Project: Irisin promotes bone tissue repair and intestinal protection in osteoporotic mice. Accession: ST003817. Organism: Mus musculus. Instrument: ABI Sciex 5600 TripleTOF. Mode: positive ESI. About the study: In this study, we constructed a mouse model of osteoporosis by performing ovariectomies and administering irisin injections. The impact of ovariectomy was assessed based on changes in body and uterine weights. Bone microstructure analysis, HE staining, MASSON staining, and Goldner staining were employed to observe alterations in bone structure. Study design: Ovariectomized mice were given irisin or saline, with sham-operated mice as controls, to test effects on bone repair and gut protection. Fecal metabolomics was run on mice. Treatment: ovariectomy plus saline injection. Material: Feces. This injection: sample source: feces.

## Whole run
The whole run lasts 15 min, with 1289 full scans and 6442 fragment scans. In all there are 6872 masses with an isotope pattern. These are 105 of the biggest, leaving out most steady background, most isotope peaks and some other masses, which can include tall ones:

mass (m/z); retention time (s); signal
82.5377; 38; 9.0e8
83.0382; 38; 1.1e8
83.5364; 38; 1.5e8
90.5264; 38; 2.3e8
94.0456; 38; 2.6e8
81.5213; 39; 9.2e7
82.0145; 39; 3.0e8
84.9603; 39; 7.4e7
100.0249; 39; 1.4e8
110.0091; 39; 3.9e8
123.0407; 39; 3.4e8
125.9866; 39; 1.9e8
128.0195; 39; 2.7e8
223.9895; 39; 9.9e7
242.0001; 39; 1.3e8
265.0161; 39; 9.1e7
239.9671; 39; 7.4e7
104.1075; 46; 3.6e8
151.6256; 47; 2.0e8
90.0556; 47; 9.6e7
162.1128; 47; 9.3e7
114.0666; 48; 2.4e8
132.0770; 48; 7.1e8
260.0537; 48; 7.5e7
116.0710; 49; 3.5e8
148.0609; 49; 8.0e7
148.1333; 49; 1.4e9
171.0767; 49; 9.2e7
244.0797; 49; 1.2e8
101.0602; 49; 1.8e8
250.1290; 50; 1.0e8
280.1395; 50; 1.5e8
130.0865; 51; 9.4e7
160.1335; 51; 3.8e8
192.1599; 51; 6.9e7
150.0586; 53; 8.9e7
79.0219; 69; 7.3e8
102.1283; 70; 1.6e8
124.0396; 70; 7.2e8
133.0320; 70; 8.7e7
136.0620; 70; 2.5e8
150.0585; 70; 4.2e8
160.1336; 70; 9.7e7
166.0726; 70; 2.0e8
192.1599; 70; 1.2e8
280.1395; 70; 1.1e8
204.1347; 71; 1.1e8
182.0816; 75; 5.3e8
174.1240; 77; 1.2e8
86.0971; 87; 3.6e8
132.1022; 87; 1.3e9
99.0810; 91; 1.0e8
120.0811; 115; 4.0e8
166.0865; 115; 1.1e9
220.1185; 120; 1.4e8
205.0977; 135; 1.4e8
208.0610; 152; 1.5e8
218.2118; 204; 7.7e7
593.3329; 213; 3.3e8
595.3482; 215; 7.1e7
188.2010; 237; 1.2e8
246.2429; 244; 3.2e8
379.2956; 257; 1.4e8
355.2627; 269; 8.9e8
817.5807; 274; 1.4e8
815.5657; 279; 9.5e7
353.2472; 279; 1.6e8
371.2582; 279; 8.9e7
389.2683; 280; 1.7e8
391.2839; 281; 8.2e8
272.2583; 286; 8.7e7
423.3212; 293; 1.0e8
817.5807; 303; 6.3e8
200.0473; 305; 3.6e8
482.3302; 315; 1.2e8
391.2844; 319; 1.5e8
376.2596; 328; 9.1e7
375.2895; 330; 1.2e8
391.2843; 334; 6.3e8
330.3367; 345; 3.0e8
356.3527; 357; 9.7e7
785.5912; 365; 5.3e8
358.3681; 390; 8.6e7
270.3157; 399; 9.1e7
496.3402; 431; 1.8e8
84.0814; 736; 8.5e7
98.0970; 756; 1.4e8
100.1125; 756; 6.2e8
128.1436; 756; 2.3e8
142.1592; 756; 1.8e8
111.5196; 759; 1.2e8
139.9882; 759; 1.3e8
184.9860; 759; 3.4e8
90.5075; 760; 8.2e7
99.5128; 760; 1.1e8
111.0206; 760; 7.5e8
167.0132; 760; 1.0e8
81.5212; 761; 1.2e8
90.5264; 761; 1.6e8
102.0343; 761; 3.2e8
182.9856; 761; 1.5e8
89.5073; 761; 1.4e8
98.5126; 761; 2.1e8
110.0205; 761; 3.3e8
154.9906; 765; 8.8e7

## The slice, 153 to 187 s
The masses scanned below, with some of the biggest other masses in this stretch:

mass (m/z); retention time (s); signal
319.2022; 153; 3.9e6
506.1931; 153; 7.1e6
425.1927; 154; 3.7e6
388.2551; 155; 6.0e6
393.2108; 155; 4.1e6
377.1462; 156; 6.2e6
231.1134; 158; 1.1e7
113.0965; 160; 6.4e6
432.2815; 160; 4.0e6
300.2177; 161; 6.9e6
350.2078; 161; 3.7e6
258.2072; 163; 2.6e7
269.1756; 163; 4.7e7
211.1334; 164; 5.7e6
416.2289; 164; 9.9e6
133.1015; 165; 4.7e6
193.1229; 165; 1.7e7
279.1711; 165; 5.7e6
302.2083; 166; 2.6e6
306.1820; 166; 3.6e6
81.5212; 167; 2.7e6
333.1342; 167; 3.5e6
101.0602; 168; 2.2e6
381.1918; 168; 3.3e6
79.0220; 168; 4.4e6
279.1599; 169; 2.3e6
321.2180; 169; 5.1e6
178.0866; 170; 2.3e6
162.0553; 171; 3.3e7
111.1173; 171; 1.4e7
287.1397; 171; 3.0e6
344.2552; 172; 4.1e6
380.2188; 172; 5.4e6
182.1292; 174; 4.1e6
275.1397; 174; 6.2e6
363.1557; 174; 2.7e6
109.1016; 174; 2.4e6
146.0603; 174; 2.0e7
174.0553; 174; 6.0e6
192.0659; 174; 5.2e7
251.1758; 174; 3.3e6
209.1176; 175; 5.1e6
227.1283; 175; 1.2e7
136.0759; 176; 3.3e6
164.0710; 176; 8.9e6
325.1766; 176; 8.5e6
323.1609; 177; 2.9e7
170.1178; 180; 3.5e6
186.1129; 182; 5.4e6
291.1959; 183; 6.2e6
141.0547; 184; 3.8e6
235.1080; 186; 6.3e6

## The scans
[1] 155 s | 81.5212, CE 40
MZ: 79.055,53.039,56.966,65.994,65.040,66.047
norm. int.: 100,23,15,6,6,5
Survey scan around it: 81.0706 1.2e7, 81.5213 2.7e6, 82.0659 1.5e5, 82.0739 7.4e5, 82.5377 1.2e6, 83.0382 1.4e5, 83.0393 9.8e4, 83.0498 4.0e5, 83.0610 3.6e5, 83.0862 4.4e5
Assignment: No formula scored well. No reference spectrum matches. The spectrum may be mixed.

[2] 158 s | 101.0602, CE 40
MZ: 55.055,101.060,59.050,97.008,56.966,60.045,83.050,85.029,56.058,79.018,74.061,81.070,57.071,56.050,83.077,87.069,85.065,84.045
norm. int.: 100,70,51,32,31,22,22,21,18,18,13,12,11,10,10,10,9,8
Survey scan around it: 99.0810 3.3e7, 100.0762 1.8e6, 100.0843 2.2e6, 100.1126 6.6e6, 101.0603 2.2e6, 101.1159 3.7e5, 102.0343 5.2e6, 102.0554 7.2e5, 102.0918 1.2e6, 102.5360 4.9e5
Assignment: Best ion formula, uncertain: C5H9O2+. This scan alone may not settle the call. Confidence 0.72.
Annotated peaks: 55.055 C4H7+ (CH2O2 lost) | 57.071 C4H9+ (CO2 lost) | 59.050 C3H7O+ (C2H2O lost) | 83.050 C5H7O+ (H2O lost) | 85.029 C4H5O2+ (CH4 lost) | 101.060 precursor
Possible structures for C5H8O2 [M+H]+ (probability): 0.11 5-valerolactone, O=C1CCCCO1 | 0.03 Glutaraldehyde, O=CCCCC=O | 0.86 other

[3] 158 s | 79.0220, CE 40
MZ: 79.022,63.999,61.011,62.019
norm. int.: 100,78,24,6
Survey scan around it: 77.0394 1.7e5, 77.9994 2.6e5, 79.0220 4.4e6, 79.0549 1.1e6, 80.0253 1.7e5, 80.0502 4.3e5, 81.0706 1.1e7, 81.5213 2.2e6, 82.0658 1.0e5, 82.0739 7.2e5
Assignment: Best ion formula, uncertain: C2H7OS+. Confidence 0.90.
Annotated peaks: 61.011 C2H5S+ (H2O lost) | 79.022 precursor
Possible structures for C2H6OS [M+H]+ (probability): 0.27 Dimethyl sulfoxide, C[S+](C)[O-] | 0.04 2-Mercaptoethanol, OCCS | 0.69 other

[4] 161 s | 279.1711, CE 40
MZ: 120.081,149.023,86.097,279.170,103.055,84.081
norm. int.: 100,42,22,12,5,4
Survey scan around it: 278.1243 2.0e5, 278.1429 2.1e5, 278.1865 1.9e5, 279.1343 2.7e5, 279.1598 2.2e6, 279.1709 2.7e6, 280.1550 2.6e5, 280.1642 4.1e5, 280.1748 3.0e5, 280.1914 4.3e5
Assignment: Ion C15H23N2O3+, likely [M+H]+ of C15H22N2O3; structure open. Confidence 0.94. Class: Carboxylic acids and derivatives. The spectrum may be mixed.
Annotated peaks: 84.081 C5H10N+ | 86.097 C5H12N+ | 103.055 C8H7+ | 120.081 C8H10N+ | 149.023 C8H5O3+ | 279.170 precursor
Possible structures for C15H22N2O3 [M+H]+ (probability): 0.12 H-Leu-Phe-OH, CC(C)CC(N)C(=O)NC(Cc1ccccc1)C(=O)O | 0.06 H-Phe-Leu-OH, CC(C)CC(NC(=O)C(N)Cc1ccccc1)C(=O)O | 0.05 H-Ile-Phe, CCC(C)C(N)C(=O)NC(Cc1ccccc1)C(=O)O | 0.03 Phenylalanylisoleucine, CCC(C)C(NC(=O)C(N)Cc1ccccc1)C(=O)O | 0.74 other

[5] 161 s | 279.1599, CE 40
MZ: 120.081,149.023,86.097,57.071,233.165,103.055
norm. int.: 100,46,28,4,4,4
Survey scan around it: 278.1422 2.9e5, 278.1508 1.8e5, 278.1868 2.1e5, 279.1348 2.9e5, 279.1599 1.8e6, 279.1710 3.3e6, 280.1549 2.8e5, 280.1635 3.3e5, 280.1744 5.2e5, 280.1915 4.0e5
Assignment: Low-mass fragments fit 120.081 C8H10N+, 86.097 C5H12N+. Often a marker: 120.081 (phenylalanine immonium), 86.097 (leucine or isoleucine immonium); isomers are possible. No formula scored well. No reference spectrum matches. The spectrum may be mixed.

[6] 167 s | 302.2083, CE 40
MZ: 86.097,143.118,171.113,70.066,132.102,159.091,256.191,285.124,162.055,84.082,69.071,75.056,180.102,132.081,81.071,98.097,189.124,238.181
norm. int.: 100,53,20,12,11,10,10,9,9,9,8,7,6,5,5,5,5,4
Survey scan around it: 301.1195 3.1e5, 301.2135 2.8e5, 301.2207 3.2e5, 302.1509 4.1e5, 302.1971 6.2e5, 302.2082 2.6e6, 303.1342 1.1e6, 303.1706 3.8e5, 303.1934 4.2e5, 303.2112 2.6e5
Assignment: Ion C14H28N3O4+, likely [M+H]+ of C14H27N3O4; structure open. Confidence 0.92.
Annotated peaks: 69.071 C5H9+ | 70.066 C4H8N+ | 75.056 C2H7N2O+ | 81.071 C6H9+ | 84.082 C5H10N+ | 86.097 C5H12N+ | 98.097 C6H12N+ | 132.081 C9H10N+ | 132.102 C6H14NO2+ | 143.118 C7H15N2O+ | 159.091 C10H11N2+ | 162.055 C9H8NO2+ | 171.113 C8H15N2O2+ | 189.124 C8H17N2O3+
Possible structures for C14H27N3O4 [M+H]+ (probability): 0.17 Gly-Ile-Ile, CCC(C)C(NC(=O)C(NC(=O)CN)C(C)CC)C(=O)O | 0.05 Gly-Leu-Ile, CCC(C)C(NC(=O)C(CC(C)C)NC(=O)CN)C(=O)O | 0.04 Gly-Ile-Leu, CCC(C)C(NC(=O)CN)C(=O)NC(CC(C)C)C(=O)O | 0.74 other

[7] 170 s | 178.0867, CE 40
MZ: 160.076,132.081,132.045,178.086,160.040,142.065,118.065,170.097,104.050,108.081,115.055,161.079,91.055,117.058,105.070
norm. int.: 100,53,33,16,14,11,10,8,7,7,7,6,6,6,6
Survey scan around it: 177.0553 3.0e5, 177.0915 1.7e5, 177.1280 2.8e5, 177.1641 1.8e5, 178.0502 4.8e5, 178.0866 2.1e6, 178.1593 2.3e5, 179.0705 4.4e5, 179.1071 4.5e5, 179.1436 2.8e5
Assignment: The ion is C10H12NO2+. Confidence 1.00.
Annotated peaks: 91.055 C7H7+ (C3H5NO2 lost) | 104.050 C7H6N+ (C3H6O2 lost) | 105.070 C8H9+ (C2H3NO2 lost) | 108.081 C7H10N+ (C3H2O2 lost) | 115.055 C9H7+ (CH5NO2 lost) | 118.065 C8H8N+ (C2H4O2 lost) | 132.045 C8H6NO+ (C2H6O lost) | 132.081 C9H10N+ (CH2O2 lost) | 142.065 C10H8N+ (2 H2O lost) | 160.076 C10H10NO+ (H2O lost) | 178.086 precursor
Possible structures for C10H11NO2 [M+H]+ (probability): 0.11 5-Hydroxytryptophol, OCCc1c[nH]c2ccc(O)cc12 | 0.04 2-(1H-indol-3-yl)ethane-1,1-diol, OC(O)Cc1c[nH]c2ccccc12 | 0.85 other

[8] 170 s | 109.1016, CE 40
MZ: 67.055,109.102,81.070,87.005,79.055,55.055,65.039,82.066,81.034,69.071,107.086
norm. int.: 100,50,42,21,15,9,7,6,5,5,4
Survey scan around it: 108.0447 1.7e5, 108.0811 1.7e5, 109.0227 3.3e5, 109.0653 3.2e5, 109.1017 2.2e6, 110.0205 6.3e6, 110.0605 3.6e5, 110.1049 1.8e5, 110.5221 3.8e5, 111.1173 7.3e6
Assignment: The ion is C8H13+. Confidence 1.00.
Annotated peaks: 55.055 C4H7+ (C4H6 lost) | 65.039 C5H5+ (C3H8 lost) | 67.055 C5H7+ (C3H6 lost) | 69.071 C5H9+ (C3H4 lost) | 79.055 C6H7+ (C2H6 lost) | 81.070 C6H9+ (C2H4 lost) | 109.102 precursor

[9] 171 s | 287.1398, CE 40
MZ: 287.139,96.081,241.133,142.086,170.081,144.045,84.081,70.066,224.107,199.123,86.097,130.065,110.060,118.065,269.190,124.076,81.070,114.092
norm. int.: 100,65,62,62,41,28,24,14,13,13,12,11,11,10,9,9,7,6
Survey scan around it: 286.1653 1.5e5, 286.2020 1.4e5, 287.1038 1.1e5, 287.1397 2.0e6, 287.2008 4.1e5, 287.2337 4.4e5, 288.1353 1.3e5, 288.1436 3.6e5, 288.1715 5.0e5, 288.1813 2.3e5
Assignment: Ion C16H19N2O3+, likely [M+H]+ of C16H18N2O3; structure open. Confidence 0.73.
Annotated peaks: 70.066 C4H8N+ | 81.070 C6H9+ | 84.081 C5H10N+ | 86.097 C5H12N+ | 96.081 C6H10N+ | 110.060 C6H8NO+ | 114.092 C6H12NO+ | 118.065 C8H8N+ | 124.076 C7H10NO+ | 130.065 C9H8N+ | 142.086 C7H12NO2+ | 144.045 C9H6NO+ | 170.081 C8H12NO3+ | 199.123 C13H15N2+ (C3H4O3 lost) | 224.107 C15H14NO+ (CH5NO2 lost) | 287.139 precursor

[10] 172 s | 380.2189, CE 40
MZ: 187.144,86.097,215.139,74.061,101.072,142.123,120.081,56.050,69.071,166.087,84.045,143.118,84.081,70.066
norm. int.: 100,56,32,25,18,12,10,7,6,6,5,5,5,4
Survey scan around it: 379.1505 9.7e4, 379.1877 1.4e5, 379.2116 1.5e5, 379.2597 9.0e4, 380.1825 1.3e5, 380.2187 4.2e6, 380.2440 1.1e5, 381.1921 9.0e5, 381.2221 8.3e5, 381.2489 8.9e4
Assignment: Ion C19H30N3O5+, likely [M+H]+ of C19H29N3O5; structure open. Confidence 0.99.
Annotated peaks: 56.050 C3H6N+ | 69.071 C5H9+ | 70.066 C4H8N+ | 74.061 C3H8NO+ | 84.045 C4H6NO+ | 84.081 C5H10N+ | 86.097 C5H12N+ | 101.072 C4H9N2O+ | 120.081 C8H10N+ | 142.123 C8H16NO+ | 143.118 C7H15N2O+ | 166.087 C9H12NO2+ | 187.144 C9H19N2O2+
Possible structures for C19H29N3O5 [M+H]+ (probability): 0.44 Thr-Ile-Phe, CCC(C)C(NC(=O)C(N)C(C)O)C(=O)NC(Cc1ccccc1)C(=O)O | 0.07 Thr-Leu-Phe, CC(C)CC(NC(=O)C(N)C(C)O)C(=O)NC(Cc1ccccc1)C(=O)O | 0.49 other

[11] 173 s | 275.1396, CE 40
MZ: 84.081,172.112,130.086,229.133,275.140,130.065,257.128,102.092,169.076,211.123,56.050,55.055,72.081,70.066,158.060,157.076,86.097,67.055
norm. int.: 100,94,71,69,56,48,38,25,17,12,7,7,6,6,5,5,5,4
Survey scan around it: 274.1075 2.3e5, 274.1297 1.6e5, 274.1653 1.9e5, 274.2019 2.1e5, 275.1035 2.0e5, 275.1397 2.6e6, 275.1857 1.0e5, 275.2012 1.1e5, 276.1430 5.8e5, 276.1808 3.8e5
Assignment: Ion C15H19N2O3+, likely [M+H]+ of C15H18N2O3; structure open. Confidence 0.97.
Annotated peaks: 55.055 C4H7+ | 56.050 C3H6N+ | 67.055 C5H7+ | 70.066 C4H8N+ | 72.081 C4H10N+ | 84.081 C5H10N+ | 86.097 C5H12N+ | 102.092 C5H12NO+ | 130.065 C9H8N+ | 130.086 C6H12NO2+ | 157.076 C10H9N2+ | 158.060 C10H8NO+ | 169.076 C11H9N2+ | 172.112 C12H14N+ | 211.123 C14H15N2+ (CH2O2 + H2O lost) | 275.140 precursor
Possible structures for C15H18N2O3 [M+H]+ (probability): 0.12 CC(C)C(NCC(=O)c1c[nH]c2ccccc12)C(=O)O (in silico) | 0.88 other

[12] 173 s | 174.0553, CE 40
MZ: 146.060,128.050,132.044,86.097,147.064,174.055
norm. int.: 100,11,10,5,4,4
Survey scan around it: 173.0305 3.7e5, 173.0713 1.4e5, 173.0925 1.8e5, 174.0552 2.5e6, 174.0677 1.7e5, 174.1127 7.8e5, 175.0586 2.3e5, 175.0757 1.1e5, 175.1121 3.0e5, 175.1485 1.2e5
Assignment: Ion C10H8NO2+, likely [M+H]+ of C10H7NO2; structure open. Confidence 0.70.
Annotated peaks: 128.050 C9H6N+ (CH2O2 lost) | 132.044 C8H6NO+ (C2H2O lost) | 146.060 C9H8NO+ (CO lost) | 174.055 precursor
Possible structures (probability): 0.09 N-Phenylmaleimide, O=C1C=CC(=O)N1c1ccccc1 as [M+H]+ | 0.06 (2-oxo-2,3-dihydro-1H-indol-3-yl)acetic acid, O=C(O)CC1C(O)=Nc2ccccc21 as [M+H-H2O]+ | 0.85 other

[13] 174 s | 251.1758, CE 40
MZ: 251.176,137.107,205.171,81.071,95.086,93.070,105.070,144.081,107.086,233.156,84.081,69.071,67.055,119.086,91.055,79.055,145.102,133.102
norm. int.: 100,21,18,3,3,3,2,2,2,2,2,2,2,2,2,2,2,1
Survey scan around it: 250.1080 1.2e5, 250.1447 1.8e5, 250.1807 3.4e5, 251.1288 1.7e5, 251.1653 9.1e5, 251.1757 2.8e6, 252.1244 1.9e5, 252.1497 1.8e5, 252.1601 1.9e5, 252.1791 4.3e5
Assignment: Ion C14H23N2O2+, likely [M+H]+ of C14H22N2O2; structure open. Confidence 0.79.
Annotated peaks: 67.055 C5H7+ | 69.071 C5H9+ | 79.055 C6H7+ | 81.071 C6H9+ | 84.081 C5H10N+ | 91.055 C7H7+ | 93.070 C7H9+ | 95.086 C7H11+ | 105.070 C8H9+ | 107.086 C8H11+ | 119.086 C9H11+ | 133.102 C10H13+ | 137.107 C8H13N2+ | 145.102 C11H13+ | 205.171 C13H21N2+ (CH2O2 lost) | 251.176 precursor

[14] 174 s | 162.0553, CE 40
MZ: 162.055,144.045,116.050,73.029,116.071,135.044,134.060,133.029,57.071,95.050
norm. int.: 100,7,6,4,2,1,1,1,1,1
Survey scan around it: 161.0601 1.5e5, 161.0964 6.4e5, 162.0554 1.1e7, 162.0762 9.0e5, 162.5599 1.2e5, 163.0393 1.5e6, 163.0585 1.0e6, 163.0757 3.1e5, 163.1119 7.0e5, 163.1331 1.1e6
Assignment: Ion C9H8NO2+, likely [M+H]+ of C9H7NO2; structure open. Confidence 0.78.
Annotated peaks: 73.029 C3H5O2+ (C6H3N lost) | 95.050 C6H7O+ (C3HNO lost) | 116.050 C8H6N+ (CH2O2 lost) | 133.029 C8H5O2+ (CH3N lost) | 134.060 C8H8NO+ (CO lost) | 135.044 C8H7O2+ (HCN lost) | 144.045 C9H6NO+ (H2O lost) | 162.055 precursor

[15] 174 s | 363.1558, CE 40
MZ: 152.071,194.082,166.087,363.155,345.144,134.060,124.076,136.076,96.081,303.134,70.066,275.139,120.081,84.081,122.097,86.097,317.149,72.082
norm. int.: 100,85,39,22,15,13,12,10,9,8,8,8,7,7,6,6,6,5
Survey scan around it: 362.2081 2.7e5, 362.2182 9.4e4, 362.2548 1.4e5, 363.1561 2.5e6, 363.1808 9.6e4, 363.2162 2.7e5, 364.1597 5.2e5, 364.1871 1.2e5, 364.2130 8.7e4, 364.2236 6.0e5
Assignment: Ion C18H23N2O6+, likely [M+H]+ of C18H22N2O6; structure open. Confidence 0.80.
Annotated peaks: 70.066 C4H8N+ | 72.082 C4H10N+ | 84.081 C5H10N+ | 86.097 C5H12N+ | 96.081 C6H10N+ | 120.081 C8H10N+ | 122.097 C8H12N+ | 124.076 C7H10NO+ | 134.060 C8H8NO+ | 136.076 C8H10NO+ | 152.071 C8H10NO2+ | 166.087 C9H12NO2+ | 194.082 C10H12NO3+ | 275.139 C15H19N2O3+ (C3H4O3 lost) | 303.134 C16H19N2O4+ (C2H4O2 lost) | 317.149 C17H21N2O4+ (CH2O2 lost) | 363.155 precursor

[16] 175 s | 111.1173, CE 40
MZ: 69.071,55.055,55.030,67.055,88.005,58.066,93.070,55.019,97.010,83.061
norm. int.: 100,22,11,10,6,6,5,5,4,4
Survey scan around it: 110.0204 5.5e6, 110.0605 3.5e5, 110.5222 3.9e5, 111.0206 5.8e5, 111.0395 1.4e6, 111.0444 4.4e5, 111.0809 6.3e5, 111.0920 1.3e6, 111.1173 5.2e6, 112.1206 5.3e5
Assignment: The ion is C8H15+. This scan alone may not settle the call. Confidence 0.98. The spectrum may be mixed.
Annotated peaks: 55.055 C4H7+ (C4H8 lost) | 67.055 C5H7+ (C3H8 lost) | 69.071 C5H9+ (C3H6 lost)

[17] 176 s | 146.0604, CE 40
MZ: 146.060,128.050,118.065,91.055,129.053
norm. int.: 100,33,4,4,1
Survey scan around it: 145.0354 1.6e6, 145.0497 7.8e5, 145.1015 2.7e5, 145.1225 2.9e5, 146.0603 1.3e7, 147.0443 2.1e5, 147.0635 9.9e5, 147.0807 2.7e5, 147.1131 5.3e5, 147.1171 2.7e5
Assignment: The ion is C9H8NO+. Confidence 1.00. Class: Isoquinolines and derivatives. May be an in-source fragment.
Annotated peaks: 91.055 C7H7+ (C2HNO lost) | 118.065 C8H8N+ (CO lost) | 128.050 C9H6N+ (H2O lost) | 146.060 precursor

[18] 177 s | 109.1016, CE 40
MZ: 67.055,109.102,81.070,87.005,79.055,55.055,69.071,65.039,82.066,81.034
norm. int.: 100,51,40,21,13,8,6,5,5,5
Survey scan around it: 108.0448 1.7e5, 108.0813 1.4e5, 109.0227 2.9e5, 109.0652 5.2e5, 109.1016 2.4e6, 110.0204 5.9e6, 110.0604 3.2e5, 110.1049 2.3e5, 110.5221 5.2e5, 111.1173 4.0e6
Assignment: The ion is C8H13+. Confidence 1.00.
Annotated peaks: 55.055 C4H7+ (C4H6 lost) | 65.039 C5H5+ (C3H8 lost) | 67.055 C5H7+ (C3H6 lost) | 69.071 C5H9+ (C3H4 lost) | 79.055 C6H7+ (C2H6 lost) | 81.070 C6H9+ (C2H4 lost) | 109.102 precursor

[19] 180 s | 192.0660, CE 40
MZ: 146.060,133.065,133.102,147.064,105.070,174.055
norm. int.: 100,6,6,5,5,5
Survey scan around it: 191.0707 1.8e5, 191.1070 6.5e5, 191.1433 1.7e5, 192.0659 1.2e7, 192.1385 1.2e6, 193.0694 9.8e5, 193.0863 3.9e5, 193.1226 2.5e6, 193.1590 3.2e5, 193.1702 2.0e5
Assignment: Ion C10H10NO3+, likely [M+H]+ of C10H9NO3; structure open. Confidence 0.96. Class: Indoles and derivatives.
Annotated peaks: 105.070 C8H9+ (C2HNO3 lost) | 133.065 C9H9O+ (CHNO2 lost) | 146.060 C9H8NO+ (CH2O2 lost) | 174.055 C10H8NO2+ (H2O lost)
Possible structures for C10H9NO3 [M+H]+ (probability): 0.38 5-hydroxyindole-3-acetic acid, O=C(O)Cc1c[nH]c2ccc(O)cc12 | 0.07 (2-oxo-2,3-dihydro-1H-indol-3-yl)acetic acid, O=C(O)CC1C(O)=Nc2ccccc21 | 0.55 other

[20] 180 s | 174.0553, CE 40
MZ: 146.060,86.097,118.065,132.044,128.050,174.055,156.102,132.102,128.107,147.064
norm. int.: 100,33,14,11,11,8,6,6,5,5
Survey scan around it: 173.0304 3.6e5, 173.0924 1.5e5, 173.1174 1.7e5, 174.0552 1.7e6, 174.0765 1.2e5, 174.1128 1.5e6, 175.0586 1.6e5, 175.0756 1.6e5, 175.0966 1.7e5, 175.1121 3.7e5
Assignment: The ion is C10H8NO2+. Confidence 0.99.
Annotated peaks: 118.065 C8H8N+ (C2O2 lost) | 128.050 C9H6N+ (CH2O2 lost) | 132.044 C8H6NO+ (C2H2O lost) | 146.060 C9H8NO+ (CO lost) | 174.055 precursor
Possible structures (probability): 0.09 N-Phenylmaleimide, O=C1C=CC(=O)N1c1ccccc1 as [M+H]+ | 0.06 (2-oxo-2,3-dihydro-1H-indol-3-yl)acetic acid, O=C(O)CC1C(O)=Nc2ccccc21 as [M+H-H2O]+ | 0.85 other

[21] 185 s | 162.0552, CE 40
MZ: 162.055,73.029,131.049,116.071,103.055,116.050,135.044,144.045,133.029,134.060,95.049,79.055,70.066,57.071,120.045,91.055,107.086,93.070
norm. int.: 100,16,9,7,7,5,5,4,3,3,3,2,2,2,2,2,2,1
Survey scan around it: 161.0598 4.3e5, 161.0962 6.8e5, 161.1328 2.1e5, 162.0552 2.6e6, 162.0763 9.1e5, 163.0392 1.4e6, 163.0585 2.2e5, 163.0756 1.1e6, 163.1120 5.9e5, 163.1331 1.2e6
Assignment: The ion is C9H8NO2+. Confidence 0.98.
Annotated peaks: 73.029 C3H5O2+ (C6H3N lost) | 79.055 C6H7+ (C3HNO2 lost) | 91.055 C7H7+ (C2HNO2 lost) | 95.049 C6H7O+ (C3HNO lost) | 103.055 C8H7+ (CHNO2 lost) | 116.050 C8H6N+ (CH2O2 lost) | 120.045 C7H6NO+ (C2H2O lost) | 133.029 C8H5O2+ (CH3N lost) | 134.060 C8H8NO+ (CO lost) | 135.044 C8H7O2+ (HCN lost) | 144.045 C9H6NO+ (H2O lost) | 162.055 precursor

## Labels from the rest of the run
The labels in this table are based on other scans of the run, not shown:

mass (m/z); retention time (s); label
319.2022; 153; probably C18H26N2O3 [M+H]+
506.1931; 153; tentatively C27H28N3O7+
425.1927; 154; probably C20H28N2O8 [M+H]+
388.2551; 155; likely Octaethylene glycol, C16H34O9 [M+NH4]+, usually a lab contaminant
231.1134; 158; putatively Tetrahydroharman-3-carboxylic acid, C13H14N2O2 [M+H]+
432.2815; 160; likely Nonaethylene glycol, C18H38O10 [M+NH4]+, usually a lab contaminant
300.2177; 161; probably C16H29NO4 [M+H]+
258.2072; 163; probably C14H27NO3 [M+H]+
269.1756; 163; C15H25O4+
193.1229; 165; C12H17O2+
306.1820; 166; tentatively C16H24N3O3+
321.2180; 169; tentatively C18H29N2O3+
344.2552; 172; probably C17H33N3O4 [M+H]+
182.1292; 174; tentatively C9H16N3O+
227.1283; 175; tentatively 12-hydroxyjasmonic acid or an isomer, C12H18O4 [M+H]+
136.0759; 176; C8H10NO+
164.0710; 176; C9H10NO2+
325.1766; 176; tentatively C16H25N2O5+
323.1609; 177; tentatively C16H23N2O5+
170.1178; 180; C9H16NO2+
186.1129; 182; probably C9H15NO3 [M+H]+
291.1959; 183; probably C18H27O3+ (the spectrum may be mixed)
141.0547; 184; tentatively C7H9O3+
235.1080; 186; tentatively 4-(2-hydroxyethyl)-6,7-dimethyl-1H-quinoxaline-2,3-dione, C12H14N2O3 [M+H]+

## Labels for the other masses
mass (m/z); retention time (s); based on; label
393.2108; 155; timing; probably [M+Na]+ of the molecule that gives 388.2551 (likely Octaethylene glycol), usually a lab contaminant
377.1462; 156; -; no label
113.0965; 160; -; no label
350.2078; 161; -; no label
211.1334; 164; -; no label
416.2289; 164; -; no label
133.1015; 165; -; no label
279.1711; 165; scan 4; probably C15H22N2O3 [M+H]+ (the spectrum may be mixed)
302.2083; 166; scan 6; probably C14H27N3O4 [M+H]+
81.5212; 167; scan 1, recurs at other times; no label (perhaps background, or a peak's tail)
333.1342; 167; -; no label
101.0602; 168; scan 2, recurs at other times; tentatively C5H9O2+ (perhaps background, or a peak's tail)
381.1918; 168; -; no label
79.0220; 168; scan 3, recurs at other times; tentatively C2H7OS+ (perhaps background, or a peak's tail)
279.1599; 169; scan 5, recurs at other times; no label (perhaps background, or a peak's tail)
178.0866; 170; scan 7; C10H12NO2+
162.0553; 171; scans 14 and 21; probably C9H7NO2 [M+H]+
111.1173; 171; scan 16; probably C8H15+ (the spectrum may be mixed)
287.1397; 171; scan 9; probably C16H18N2O3 [M+H]+
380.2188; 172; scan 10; probably C19H29N3O5 [M+H]+
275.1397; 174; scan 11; probably C15H18N2O3 [M+H]+
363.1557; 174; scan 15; probably C18H22N2O6 [M+H]+
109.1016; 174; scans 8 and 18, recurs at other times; C8H13+ (perhaps background, or a peak's tail)
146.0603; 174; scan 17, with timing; C9H8NO+, probably an in-source fragment of the molecule that gives 192.0659 (C10H9NO3)
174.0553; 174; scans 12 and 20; probably C10H7NO2 [M+H]+
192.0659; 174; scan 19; probably C10H9NO3 [M+H]+
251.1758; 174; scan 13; probably C14H22N2O2 [M+H]+
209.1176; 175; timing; probably [M+H-H2O]+ of the molecule that gives 227.1283 (tentatively 12-hydroxyjasmonic acid or an isomer)

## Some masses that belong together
- At 155 s, 2 masses probably come from one molecule, likely Octaethylene glycol (C16H34O9), usually a lab contaminant: 388.2551 [M+NH4]+ and 393.2108 [M+Na]+.
- At 174 s, 2 masses probably come from one molecule, C10H9NO3: 192.0659 [M+H]+ and 146.0603 fragment.
- At 175 s, 2 masses probably come from one molecule, tentatively 12-hydroxyjasmonic acid or an isomer (C12H18O4): 227.1283 [M+H]+ and 209.1176 [M+H-H2O]+.